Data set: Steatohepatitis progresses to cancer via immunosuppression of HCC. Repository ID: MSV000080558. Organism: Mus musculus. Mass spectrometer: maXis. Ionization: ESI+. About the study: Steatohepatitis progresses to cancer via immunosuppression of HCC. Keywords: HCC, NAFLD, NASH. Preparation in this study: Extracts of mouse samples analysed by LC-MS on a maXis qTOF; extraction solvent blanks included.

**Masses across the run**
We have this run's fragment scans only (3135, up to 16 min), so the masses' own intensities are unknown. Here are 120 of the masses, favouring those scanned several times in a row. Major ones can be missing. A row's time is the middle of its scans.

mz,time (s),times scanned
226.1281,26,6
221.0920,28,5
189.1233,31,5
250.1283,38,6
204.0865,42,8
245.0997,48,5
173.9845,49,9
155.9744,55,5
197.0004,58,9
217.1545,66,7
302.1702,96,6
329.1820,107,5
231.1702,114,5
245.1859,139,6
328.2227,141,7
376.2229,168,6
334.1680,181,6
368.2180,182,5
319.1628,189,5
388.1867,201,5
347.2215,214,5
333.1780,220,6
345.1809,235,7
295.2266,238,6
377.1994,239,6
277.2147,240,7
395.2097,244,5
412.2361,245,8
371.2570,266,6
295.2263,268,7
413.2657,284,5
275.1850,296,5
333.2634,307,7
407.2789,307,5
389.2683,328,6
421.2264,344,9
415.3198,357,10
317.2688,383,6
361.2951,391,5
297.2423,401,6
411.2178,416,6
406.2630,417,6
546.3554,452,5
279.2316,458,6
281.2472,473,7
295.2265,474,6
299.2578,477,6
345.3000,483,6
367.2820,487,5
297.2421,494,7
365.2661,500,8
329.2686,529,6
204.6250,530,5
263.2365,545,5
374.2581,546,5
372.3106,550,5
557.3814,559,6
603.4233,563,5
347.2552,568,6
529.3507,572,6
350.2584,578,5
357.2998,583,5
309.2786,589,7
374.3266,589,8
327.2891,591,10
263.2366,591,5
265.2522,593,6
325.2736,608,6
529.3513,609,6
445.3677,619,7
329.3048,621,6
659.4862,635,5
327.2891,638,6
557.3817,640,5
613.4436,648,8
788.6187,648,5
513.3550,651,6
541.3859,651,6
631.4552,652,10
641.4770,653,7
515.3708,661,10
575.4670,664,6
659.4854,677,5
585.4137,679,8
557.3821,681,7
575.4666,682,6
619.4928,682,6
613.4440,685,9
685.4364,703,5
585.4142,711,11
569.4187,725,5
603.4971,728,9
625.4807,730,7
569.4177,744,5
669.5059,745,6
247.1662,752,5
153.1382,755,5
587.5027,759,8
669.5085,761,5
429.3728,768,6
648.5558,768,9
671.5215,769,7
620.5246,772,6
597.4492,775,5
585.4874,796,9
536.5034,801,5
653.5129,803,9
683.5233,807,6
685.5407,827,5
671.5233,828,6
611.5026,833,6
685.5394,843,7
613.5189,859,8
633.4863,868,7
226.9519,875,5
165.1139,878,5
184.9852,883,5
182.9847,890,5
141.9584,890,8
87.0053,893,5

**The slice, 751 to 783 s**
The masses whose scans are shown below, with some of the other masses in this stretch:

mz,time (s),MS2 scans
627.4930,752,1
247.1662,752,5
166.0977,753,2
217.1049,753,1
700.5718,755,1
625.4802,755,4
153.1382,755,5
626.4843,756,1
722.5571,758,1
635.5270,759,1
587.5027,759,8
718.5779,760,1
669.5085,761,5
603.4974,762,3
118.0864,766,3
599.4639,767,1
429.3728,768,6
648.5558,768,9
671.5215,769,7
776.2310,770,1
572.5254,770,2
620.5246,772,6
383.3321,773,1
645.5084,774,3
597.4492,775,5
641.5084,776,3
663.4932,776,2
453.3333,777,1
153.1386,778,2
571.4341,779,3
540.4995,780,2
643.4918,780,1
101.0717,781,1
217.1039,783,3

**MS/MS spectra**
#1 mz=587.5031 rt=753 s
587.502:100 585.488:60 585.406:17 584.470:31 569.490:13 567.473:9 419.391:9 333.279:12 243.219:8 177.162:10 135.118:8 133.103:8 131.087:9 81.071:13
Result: Tentative composition C38H67O4+.

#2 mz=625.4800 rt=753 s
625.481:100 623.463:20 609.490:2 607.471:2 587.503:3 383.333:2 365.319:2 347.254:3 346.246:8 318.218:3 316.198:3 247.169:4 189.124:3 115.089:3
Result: Tentative composition C40H65O5+. This scan alone may not settle the call.

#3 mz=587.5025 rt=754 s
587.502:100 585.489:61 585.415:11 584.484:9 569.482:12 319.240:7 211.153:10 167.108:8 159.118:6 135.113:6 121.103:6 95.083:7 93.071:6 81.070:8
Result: Tentative composition C38H67O4+.

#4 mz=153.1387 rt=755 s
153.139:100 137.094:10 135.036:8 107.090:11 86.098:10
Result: Tentative composition C9H17N2+.

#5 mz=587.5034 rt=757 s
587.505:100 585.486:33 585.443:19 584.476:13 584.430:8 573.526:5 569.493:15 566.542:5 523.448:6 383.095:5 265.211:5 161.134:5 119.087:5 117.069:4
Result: Tentative composition C38H67O4+.

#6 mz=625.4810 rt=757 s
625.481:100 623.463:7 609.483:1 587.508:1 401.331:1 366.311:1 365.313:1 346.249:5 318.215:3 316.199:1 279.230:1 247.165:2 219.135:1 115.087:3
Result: Tentative composition C40H65O5+. This scan alone may not settle the call.

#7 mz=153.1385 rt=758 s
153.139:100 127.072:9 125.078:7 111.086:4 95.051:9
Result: Tentative composition C9H17N2+.

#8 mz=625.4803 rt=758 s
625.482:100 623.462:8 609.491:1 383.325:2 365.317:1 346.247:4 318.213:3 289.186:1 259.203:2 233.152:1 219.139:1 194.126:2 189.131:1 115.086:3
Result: Tentative composition C40H65O5+. This scan alone may not settle the call.

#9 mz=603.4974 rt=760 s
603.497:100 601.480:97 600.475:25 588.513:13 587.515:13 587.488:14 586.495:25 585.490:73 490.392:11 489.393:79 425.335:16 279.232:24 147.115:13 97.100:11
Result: Composition C38H67O5+; not identified further.

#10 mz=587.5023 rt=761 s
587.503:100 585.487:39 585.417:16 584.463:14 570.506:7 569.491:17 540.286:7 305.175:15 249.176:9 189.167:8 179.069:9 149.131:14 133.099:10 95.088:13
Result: Tentative composition C38H67O4+.

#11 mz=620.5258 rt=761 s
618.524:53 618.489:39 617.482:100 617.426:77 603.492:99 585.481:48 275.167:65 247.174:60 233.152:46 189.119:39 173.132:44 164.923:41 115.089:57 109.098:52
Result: Tentative composition C38H70NO5+. Much of the strong signal is not assigned to this ion.

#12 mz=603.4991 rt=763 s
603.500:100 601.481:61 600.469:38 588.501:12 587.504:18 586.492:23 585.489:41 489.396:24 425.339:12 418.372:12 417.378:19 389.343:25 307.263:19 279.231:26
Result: Composition C38H67O5+; not identified further.

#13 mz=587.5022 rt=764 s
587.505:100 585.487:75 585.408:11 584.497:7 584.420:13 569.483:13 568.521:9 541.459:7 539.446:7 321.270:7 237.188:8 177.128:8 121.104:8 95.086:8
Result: Tentative composition C38H67O4+. This scan alone may not settle the call.

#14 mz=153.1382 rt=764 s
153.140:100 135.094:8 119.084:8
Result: Tentative composition C9H17N2+. This scan alone may not settle the call.

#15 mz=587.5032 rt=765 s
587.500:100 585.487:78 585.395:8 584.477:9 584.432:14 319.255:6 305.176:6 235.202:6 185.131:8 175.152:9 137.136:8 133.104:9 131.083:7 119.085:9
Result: Fragments with one fitting formula: 119.085 C9H11+.

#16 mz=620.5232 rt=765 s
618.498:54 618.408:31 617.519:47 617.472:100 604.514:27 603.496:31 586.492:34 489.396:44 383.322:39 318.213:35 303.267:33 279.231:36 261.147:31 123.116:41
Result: Tentative composition C38H70NO5+. This ion alone may not settle the call.

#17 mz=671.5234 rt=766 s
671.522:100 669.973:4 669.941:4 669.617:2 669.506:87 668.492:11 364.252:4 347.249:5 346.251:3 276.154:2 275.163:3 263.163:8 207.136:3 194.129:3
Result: Tentative composition C42H71O6+. This scan alone may not settle the call.

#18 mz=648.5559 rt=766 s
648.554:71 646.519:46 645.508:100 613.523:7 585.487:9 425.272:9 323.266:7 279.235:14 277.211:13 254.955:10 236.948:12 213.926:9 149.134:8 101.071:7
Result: Tentative composition C40H74NO5+. Much of the strong signal is not assigned to this ion.

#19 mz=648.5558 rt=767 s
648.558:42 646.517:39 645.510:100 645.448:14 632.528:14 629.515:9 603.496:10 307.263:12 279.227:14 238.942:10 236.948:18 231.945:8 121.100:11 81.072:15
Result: Tentative composition C40H74NO5+. Much of the strong signal is not assigned to this ion.

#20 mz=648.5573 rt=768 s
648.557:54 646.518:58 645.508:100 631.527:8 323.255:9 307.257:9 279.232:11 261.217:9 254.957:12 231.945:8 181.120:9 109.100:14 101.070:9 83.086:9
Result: Tentative composition C40H74NO5+. Much of the strong signal is not assigned to this ion.

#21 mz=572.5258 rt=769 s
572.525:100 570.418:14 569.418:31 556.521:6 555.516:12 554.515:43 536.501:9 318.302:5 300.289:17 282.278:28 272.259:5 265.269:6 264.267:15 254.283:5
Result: Tentatively the lipid Cer 34:0;O4 (C34H69NO5, [M+H]+). This scan alone may not settle the call.
Peak assignments: 272.259 C16H34NO2+; 282.278 C18H36NO+; 300.289 C18H38NO2+; 318.302 C18H40NO3+; 536.501 C34H66NO3+; 554.515 C34H68NO4+; 572.525 precursor

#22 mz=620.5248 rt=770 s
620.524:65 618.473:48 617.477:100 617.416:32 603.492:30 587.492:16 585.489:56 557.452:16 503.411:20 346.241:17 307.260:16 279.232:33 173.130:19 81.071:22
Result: Tentative composition C38H70NO5+.

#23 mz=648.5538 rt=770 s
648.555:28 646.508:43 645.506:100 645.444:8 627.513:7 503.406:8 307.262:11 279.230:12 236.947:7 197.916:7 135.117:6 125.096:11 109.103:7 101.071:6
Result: Fragments with one fitting formula: 135.117 C10H15+, 101.071 C4H9N2O+.

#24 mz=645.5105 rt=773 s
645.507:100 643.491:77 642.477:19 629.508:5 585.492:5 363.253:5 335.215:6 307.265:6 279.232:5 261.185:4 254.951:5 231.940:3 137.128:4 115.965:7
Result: Tentative composition C40H69O6+.

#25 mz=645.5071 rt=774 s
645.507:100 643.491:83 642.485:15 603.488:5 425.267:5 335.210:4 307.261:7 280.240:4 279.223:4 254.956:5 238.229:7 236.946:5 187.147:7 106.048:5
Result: Tentative composition C40H69O6+. This scan alone may not settle the call.

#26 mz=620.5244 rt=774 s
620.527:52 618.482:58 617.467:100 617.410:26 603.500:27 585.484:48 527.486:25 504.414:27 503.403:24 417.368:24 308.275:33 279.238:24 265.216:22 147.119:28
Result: Tentative composition C38H70NO5+.

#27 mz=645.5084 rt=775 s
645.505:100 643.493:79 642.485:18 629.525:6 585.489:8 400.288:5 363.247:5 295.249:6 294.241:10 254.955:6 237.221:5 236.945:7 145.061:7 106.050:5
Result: Tentative composition C40H69O6+.

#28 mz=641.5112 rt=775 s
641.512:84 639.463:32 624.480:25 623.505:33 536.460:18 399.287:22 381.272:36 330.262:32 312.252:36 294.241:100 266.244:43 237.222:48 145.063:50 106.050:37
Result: Likely NAGlySer 15:0/16:0, CCCCCCCCCCCCCCC(=O)OC(CCCCCCCC)CCCCCCC(=O)NCC(=O)NC(CO)C(=O)O or a close isomer (C36H68N2O7, [M+H]+).

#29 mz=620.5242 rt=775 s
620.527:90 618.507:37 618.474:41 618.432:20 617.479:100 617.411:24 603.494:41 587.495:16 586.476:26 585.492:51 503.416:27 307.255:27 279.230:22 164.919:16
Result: Tentative composition C38H70NO5+. This ion alone may not settle the call.

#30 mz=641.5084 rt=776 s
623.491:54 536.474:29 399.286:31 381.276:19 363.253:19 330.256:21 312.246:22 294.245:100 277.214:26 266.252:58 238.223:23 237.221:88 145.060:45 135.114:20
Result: Ion C36H69N2O7+, likely [M+H]+ of C36H68N2O7; structure open.

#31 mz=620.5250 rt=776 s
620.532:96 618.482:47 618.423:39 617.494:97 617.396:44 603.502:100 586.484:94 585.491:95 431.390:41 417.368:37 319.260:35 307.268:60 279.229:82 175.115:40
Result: No confident match or formula.

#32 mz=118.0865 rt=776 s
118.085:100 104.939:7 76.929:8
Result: Tentative composition C5H12NO2+.

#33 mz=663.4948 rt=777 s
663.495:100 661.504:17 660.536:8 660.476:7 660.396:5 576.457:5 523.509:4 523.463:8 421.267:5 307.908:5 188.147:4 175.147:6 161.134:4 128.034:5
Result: Composition C36H72O8P+; not identified further. This scan alone may not settle the call.

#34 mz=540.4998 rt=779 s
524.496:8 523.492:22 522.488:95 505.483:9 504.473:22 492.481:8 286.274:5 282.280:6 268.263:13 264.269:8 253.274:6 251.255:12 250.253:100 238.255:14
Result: Tentative composition C33H66NO4+. This scan alone may not settle the call.
Peak assignments: 250.253 C17H32N+; 264.269 C18H34N+; 268.263 C17H34NO+; 282.280 C18H36NO+; 286.274 C17H36NO2+; 522.488 C33H64NO3+

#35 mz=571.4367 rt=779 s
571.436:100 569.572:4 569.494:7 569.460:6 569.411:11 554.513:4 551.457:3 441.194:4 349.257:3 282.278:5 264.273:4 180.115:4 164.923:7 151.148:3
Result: Fragments with one fitting formula: 151.148 C11H19+.

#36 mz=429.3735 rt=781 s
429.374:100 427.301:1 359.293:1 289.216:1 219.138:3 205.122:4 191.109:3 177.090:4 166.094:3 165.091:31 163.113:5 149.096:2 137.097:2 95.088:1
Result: Composition C29H49O2+; not identified further. This scan alone may not settle the call.
Peak assignments: 149.096 C10H13O+; 165.091 C10H13O2+; 205.122 C13H17O2+; 219.138 C14H19O2+; 289.216 C19H29O2+; 359.293 C24H39O2+; 429.374 precursor

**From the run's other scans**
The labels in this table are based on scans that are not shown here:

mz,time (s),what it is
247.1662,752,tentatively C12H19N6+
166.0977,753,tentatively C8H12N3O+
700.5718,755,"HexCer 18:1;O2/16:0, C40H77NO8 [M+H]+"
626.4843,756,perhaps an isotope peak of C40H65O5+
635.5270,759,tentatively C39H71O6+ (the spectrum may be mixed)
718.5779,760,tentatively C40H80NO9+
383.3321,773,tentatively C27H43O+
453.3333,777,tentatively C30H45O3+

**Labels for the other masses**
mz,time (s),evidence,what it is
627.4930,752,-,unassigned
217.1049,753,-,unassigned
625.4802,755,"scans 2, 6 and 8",tentatively C40H65O5+
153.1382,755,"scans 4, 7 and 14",tentatively C9H17N2+
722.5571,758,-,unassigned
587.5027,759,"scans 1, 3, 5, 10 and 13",tentatively C38H67O4+
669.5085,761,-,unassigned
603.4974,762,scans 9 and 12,probably C38H67O5+
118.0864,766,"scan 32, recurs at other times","tentatively C5H12NO2+ (perhaps background, or a peak's tail)"
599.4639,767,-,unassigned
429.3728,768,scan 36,probably C29H49O2+
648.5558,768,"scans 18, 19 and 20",tentatively C40H74NO5+ (the spectrum may be mixed)
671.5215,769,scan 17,tentatively C42H71O6+
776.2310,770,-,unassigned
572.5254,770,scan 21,"tentatively Cer 34:0;O4, C34H69NO5 [M+H]+"
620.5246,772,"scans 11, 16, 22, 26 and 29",tentatively C38H70NO5+ (the spectrum may be mixed)
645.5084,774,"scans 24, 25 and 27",tentatively C40H69O6+
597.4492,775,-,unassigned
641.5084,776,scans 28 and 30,"likely NAGlySer 15:0/16:0 or an isomer, C36H68N2O7 [M+H]+"
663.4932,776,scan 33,probably C36H72O8P+
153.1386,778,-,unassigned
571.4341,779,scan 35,unassigned
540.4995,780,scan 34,tentatively C33H66NO4+
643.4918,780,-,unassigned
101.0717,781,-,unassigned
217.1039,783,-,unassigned